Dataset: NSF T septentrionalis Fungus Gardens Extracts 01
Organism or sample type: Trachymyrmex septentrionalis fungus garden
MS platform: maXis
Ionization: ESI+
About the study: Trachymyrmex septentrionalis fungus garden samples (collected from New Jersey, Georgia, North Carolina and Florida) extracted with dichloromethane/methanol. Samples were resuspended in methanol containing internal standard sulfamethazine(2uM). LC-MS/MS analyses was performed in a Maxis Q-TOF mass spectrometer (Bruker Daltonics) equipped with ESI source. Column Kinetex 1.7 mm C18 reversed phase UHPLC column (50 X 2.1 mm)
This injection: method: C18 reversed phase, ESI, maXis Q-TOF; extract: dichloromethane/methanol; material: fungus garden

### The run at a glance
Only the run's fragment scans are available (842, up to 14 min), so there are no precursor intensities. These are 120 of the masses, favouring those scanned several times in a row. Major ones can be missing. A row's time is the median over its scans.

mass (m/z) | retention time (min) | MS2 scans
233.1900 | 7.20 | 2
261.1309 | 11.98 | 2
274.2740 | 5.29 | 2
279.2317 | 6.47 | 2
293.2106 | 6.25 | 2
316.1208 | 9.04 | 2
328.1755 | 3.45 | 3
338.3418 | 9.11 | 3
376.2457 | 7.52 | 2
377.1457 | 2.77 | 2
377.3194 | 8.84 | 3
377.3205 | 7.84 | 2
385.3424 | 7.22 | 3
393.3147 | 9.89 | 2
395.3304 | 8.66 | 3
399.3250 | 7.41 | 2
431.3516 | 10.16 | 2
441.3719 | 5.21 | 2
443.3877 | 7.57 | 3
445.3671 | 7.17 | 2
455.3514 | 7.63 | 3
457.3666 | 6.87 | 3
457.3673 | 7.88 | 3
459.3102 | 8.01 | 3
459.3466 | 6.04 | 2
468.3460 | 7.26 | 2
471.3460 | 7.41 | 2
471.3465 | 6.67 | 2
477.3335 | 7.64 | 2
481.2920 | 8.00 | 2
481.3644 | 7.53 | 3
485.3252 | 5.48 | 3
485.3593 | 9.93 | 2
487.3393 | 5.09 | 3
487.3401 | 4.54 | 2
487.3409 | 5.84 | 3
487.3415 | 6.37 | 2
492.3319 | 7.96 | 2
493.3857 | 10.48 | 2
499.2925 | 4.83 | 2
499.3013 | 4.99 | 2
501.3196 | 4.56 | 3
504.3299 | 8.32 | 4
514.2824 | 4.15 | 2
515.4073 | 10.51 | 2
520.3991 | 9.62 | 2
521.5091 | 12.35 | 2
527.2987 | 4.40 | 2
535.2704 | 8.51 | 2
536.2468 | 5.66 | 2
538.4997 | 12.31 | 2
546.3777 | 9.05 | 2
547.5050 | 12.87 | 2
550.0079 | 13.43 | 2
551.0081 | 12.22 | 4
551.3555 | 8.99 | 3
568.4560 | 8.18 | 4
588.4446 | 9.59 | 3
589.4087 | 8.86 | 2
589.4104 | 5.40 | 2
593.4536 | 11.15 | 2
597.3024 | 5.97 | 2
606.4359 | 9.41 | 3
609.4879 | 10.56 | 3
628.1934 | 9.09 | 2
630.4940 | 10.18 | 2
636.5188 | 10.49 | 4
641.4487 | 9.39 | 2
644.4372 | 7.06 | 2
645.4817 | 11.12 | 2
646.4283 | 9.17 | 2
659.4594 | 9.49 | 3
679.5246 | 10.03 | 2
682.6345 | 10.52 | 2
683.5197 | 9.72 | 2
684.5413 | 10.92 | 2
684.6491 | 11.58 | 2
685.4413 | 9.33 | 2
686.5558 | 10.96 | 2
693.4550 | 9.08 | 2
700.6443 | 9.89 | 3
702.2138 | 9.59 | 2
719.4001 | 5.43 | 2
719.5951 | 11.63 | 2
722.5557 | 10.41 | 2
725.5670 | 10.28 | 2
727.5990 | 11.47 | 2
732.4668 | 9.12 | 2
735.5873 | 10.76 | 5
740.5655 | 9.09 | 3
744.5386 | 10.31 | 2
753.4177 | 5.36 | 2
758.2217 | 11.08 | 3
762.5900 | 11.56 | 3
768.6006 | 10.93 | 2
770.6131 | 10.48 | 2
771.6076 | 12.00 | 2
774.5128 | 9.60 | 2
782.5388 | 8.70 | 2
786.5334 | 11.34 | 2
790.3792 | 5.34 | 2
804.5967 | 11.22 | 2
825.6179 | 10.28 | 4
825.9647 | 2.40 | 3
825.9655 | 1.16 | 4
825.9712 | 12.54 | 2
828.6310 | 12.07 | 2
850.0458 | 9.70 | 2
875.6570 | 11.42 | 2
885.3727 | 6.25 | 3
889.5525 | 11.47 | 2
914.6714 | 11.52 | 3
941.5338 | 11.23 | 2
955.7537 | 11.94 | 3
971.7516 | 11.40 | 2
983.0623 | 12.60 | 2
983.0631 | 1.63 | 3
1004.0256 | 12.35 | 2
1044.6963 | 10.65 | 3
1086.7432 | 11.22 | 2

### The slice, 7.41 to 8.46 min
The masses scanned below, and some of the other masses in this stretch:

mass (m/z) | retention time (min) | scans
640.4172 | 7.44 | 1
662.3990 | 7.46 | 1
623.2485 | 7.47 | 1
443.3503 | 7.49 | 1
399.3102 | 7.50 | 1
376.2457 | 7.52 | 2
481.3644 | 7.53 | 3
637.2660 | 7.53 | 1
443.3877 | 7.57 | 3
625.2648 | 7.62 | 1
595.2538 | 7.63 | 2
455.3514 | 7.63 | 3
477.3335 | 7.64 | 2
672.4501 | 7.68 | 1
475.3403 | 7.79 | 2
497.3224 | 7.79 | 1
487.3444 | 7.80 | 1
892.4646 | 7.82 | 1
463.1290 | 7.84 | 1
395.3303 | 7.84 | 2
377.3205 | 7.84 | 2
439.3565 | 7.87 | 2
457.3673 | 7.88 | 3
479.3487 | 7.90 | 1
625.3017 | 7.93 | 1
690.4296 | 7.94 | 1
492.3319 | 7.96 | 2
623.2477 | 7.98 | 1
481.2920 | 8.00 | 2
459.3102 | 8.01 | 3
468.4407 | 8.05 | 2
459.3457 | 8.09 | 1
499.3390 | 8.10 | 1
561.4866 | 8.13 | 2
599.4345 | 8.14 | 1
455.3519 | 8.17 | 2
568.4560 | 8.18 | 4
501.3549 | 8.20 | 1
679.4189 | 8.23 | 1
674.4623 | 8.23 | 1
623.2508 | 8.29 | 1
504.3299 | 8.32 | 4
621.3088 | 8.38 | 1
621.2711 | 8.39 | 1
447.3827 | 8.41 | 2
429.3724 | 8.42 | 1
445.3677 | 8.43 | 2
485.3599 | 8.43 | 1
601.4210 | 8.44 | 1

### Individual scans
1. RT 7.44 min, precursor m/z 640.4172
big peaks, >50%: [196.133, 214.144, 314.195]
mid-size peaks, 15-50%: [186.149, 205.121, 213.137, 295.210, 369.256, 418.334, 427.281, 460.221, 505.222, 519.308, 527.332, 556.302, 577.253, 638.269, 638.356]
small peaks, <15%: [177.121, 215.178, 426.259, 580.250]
[M+H]+ of C33H57N3O9; best candidate, uncertain: Enniatin B, CC(C)C1OC(=O)C(C(C)C)N(C)C(=O)C(C(C)C)OC(=O)C(C(C)C)N(C)C(=O)C(C(C)C)OC(=O)C(C(C)C)N(C)C1=O. (p = 0.62). Likely class: Peptidomimetics.
Peak assignments: 527.332: C27H47N2O8+ | 427.281: C22H39N2O6+ | 426.259: C21H36N3O6+ | 314.195: C16H28NO5+ | 214.144: C11H20NO3+ | 205.121: C13H17O2+ | 196.133: C11H18NO2+ | 186.149: C10H20NO2+
Ranked candidates for C33H57N3O9 [M+H]+: Enniatin B, CC(C)C1OC(=O)C(C(C)C)N(C)C(=O)C(C(C)C)OC(=O)C(C(C)C)N(C)C(=O)C(C(C)C)OC(=O)C(C(C)C)N(C)C1=O: 62% | Verticilide B1, CCCCCC1OC(=O)C(C)N(C)C(=O)C(CCCCC)OC(=O)C(C)N(C)C(=O)C(CCCCC)OC(=O)C(C)N(C)C1=O: 6% | CCCC1OC(=O)C(C(C)C)N(C)C(=O)C(CCC)OC(=O)C(C(C)C)N(C)C(=O)C(CCC)OC(=O)C(C(C)C)N(C)C1=O: 4% | something else: 28%

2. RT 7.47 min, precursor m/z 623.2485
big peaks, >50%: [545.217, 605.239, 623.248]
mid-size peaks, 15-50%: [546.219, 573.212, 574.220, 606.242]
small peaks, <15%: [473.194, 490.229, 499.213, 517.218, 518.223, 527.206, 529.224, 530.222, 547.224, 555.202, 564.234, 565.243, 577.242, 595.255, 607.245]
C35H35N4O7+; most likely C35H34N4O7 as [M+H]+. No structure assigned. (p = 0.98). Likely class: Tetrapyrroles and derivatives.
Peak assignments: 623.248: C35H35N4O7+ (precursor) | 605.239: C35H33N4O6+ | 595.255: C34H35N4O6+ | 577.242: C34H33N4O5+ | 574.220: C34H30N4O5+• | 573.212: C34H29N4O5+ | 565.243: C33H33N4O5+ | 555.202: C34H27N4O4+ | 545.217: C33H29N4O4+ | 517.218: C29H31N3O6+•

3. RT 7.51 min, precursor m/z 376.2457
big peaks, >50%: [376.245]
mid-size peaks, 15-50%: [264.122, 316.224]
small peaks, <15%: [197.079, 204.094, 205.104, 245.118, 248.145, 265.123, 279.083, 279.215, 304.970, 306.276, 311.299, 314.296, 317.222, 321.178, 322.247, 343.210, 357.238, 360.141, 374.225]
Tentative composition C20H35NNaO4+. A better scan would help confirm this.

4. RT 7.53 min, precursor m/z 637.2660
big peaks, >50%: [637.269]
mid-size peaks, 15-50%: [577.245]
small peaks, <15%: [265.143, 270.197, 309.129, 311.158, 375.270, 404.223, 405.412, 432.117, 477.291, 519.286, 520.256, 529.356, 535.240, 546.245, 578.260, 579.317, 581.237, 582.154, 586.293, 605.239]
Losses from the precursor: CH4O to 605.239, C2H4O2 to 577.245.

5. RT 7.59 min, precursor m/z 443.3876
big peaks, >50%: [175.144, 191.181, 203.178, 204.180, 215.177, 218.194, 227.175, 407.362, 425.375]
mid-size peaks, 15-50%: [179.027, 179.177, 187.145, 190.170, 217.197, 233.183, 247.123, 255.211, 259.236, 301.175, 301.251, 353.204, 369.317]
Ion formula C30H51O2+; adduct and structure open.

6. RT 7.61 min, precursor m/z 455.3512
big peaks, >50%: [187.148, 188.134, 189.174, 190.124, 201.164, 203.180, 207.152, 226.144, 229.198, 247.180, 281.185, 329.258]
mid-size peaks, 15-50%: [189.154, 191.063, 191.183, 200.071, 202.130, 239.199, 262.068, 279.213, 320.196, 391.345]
Tentative composition C30H47O3+. Some main peaks are unassigned, so the spectrum may be mixed.

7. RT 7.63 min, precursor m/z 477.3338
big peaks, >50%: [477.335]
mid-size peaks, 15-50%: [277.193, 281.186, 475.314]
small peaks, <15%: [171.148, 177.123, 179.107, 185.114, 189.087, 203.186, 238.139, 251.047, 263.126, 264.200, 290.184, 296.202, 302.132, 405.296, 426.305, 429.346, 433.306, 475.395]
Tentative composition C30H46NaO3+. Another ion of the same compound would help confirm this.

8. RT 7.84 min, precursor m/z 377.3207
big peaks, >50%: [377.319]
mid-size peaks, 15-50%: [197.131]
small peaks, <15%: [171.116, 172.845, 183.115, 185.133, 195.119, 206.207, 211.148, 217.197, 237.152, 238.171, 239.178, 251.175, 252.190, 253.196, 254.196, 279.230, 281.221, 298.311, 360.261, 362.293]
Tentative composition C28H41+. Another ion of the same compound would help confirm this.

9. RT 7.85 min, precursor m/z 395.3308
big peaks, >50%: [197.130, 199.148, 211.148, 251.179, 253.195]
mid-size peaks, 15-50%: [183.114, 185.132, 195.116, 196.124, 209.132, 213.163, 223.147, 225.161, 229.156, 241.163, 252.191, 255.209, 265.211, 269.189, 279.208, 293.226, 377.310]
Ion formula C28H43O+; adduct and structure open. (p = 1.00).
Peak assignments: 293.226: C22H29+ | 269.189: C19H25O+ | 253.195: C19H25+ | 251.179: C19H23+ | 213.163: C16H21+ | 211.148: C16H19+ | 209.132: C16H17+ | 199.148: C15H19+ | 196.124: C15H16+• | 195.116: C15H15+ | 185.132: C14H17+

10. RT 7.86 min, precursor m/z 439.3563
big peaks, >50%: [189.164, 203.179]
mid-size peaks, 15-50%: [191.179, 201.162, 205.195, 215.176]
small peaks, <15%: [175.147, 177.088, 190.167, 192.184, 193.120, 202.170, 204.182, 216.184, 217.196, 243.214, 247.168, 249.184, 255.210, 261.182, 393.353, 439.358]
Ion formula C30H47O2+; adduct and structure open. (p = 1.00). Likely class: Prenol lipids.
Peak assignments: 439.358: C30H47O2+ (precursor) | 255.210: C19H27+ | 249.184: C16H25O2+ | 247.168: C16H23O2+ | 205.195: C15H25+ | 203.179: C15H23+ | 191.179: C14H23+ | 189.164: C14H21+

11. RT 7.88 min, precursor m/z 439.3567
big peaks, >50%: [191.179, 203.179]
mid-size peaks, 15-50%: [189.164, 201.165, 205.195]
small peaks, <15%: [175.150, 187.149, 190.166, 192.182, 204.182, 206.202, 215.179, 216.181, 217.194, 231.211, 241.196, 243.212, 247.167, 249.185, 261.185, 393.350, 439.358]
Ion formula C30H47O2+; adduct and structure open. (p = 1.00). Likely class: Prenol lipids.
Peak assignments: 439.358: C30H47O2+ (precursor) | 393.350: C29H45+ | 261.185: C17H25O2+ | 249.185: C16H25O2+ | 231.211: C17H27+ | 215.179: C16H23+ | 205.195: C15H25+ | 203.179: C15H23+ | 191.179: C14H23+ | 189.164: C14H21+ | 187.149: C14H19+

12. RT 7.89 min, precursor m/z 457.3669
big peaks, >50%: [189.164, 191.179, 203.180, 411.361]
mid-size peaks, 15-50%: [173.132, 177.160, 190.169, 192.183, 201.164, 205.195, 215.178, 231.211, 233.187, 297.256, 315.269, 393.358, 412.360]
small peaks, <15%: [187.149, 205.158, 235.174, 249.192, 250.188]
C30H49O3+; most likely C30H48O3 as [M+H]+. No structure assigned. (p = 0.94).
Peak assignments: 411.361: C29H47O+ | 315.269: C22H35O+ | 231.211: C17H27+ | 205.195: C15H25+ | 205.158: C14H21O+ | 201.164: C15H21+ | 191.179: C14H23+ | 189.164: C14H21+ | 187.149: C14H19+ | 173.132: C13H17+

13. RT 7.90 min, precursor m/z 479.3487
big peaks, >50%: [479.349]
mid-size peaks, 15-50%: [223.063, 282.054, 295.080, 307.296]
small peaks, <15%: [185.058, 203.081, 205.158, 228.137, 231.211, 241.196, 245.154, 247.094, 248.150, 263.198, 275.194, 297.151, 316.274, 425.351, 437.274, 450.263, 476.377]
Comes out with scan 12, and the two masses fit one molecule, C30H48O3, as [M+H]+ there and [M+Na]+ here. The ion is then C30H48NaO3+.

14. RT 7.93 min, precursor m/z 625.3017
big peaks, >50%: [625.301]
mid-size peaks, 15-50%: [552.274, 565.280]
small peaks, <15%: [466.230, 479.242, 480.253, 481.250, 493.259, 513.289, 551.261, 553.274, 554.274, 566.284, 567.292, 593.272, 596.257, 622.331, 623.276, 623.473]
Losses from the precursor: C2H4O2 to 565.280, C6H10O4 to 479.242.

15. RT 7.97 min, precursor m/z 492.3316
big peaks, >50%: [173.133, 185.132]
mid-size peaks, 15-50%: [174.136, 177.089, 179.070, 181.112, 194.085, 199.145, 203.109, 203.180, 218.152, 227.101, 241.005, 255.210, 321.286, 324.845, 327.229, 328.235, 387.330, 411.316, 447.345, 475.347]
Ion formula C28H46NO6+; adduct and structure open.

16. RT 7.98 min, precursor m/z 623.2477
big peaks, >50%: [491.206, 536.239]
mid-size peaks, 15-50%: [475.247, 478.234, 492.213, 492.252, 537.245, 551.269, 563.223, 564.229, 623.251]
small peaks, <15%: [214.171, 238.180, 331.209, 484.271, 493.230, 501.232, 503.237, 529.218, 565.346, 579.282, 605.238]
Losses from the precursor: H2O to 605.238, C5H8O4 to 491.206.

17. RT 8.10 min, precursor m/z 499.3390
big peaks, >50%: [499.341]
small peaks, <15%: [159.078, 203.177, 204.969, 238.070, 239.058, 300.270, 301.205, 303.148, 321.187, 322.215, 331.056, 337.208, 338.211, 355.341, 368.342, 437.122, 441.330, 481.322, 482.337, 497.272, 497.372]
Tentative composition C29H48NaO5+.

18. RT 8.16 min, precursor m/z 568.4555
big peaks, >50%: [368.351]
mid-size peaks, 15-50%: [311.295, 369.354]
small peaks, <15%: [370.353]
C33H62NO6+; most likely C33H61NO6 as [M+H]+. No structure assigned. A better scan would help confirm this. (p = 0.79).
Peak assignments: 368.351: C23H46NO2+ | 311.295: C20H39O2+
Ranked candidates for C33H61NO6 [M+H]+: CCCCCCCCCCCCCCCCCC(=O)OCCN1C(C)(C)CC(OC(=O)CCC(=O)O)CC1(C)C (in silico): 15% | something else: 85%

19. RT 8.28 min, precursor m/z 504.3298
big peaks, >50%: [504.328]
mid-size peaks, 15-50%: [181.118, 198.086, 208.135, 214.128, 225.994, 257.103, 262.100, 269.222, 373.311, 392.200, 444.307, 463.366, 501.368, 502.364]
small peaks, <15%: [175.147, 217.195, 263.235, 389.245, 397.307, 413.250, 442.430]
Tentative composition C27H47NNaO6+. A better scan would help confirm this.

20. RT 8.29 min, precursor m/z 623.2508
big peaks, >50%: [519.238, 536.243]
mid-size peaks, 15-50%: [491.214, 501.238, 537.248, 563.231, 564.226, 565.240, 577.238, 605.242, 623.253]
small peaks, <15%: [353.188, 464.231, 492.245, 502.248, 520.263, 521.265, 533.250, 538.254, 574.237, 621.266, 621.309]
Losses from the precursor: H2O to 605.242, C2H4O2 to 563.231.

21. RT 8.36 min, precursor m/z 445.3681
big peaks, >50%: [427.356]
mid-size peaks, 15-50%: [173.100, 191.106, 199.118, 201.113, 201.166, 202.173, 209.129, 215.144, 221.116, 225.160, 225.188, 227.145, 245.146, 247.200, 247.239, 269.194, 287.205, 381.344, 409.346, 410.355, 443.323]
Ion formula C29H49O3+; adduct and structure open. Some main peaks are unassigned, so the spectrum may be mixed.

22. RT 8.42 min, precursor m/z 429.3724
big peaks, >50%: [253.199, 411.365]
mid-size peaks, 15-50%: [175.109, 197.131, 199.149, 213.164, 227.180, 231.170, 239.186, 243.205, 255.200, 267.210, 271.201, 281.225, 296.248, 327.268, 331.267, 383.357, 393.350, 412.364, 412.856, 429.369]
Tentative composition C29H49O2+. Some main peaks are unassigned, so the spectrum may be mixed.

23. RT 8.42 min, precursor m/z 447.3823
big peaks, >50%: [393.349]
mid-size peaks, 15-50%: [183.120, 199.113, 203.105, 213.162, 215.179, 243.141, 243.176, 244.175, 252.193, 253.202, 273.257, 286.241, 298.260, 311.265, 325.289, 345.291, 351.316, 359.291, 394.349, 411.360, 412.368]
Tentative composition C29H51O3+. Some main peaks are unassigned, so the spectrum may be mixed.

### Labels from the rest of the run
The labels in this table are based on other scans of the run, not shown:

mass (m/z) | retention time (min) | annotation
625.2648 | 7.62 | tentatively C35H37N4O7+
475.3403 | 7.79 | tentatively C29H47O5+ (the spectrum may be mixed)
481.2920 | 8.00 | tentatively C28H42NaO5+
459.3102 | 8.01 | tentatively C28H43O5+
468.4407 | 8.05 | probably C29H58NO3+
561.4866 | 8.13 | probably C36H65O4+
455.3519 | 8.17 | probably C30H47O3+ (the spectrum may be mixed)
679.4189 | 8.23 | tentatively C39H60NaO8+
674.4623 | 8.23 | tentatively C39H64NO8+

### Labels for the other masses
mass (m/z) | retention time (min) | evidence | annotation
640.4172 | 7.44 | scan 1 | tentatively Enniatin B, C33H57N3O9 [M+H]+
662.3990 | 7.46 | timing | probably [M+Na]+ of the molecule that gives 640.4172 (tentatively Enniatin B)
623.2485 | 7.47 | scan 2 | probably C35H34N4O7 [M+H]+
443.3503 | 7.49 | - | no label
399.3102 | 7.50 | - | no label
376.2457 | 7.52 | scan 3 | tentatively C20H35NNaO4+
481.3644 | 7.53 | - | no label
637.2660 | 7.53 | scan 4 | no label
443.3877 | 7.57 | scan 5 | probably C30H51O2+
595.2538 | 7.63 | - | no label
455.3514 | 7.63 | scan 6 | tentatively C30H47O3+ (the spectrum may be mixed)
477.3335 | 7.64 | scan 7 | tentatively C30H46NaO3+
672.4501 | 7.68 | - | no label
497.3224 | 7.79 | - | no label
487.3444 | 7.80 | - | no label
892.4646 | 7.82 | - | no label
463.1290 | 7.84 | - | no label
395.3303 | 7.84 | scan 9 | C28H43O+
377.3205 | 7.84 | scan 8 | tentatively C28H41+
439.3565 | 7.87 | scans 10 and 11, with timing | probably [M+H-H2O]+ of the molecule that gives 457.3673 (C30H48O3)
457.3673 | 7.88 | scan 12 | probably C30H48O3 [M+H]+
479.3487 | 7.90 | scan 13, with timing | probably [M+Na]+ of the molecule that gives 457.3673 (C30H48O3)
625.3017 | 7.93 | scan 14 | no label
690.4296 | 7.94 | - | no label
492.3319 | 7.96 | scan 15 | probably C28H46NO6+
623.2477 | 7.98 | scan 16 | no label
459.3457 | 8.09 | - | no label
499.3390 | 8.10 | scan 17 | tentatively C29H48NaO5+
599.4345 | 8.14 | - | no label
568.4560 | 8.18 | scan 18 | probably C33H61NO6 [M+H]+
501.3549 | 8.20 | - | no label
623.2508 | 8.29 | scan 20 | no label
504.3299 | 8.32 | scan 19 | tentatively C27H47NNaO6+
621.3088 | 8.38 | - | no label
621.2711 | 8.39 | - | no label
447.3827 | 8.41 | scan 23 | tentatively C29H51O3+ (the spectrum may be mixed)
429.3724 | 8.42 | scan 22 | tentatively C29H49O2+ (the spectrum may be mixed)
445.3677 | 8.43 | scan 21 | probably C29H49O3+ (the spectrum may be mixed)
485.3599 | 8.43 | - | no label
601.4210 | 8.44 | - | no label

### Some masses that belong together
- At 7.44 min, 2 masses probably come from one molecule, tentatively Enniatin B (C33H57N3O9): 640.4172 [M+H]+ and 662.3990 [M+Na]+.
- At 7.88 min, 3 masses probably come from one molecule, C30H48O3: 457.3673 [M+H]+, 479.3487 [M+Na]+ and 439.3565 [M+H-H2O]+.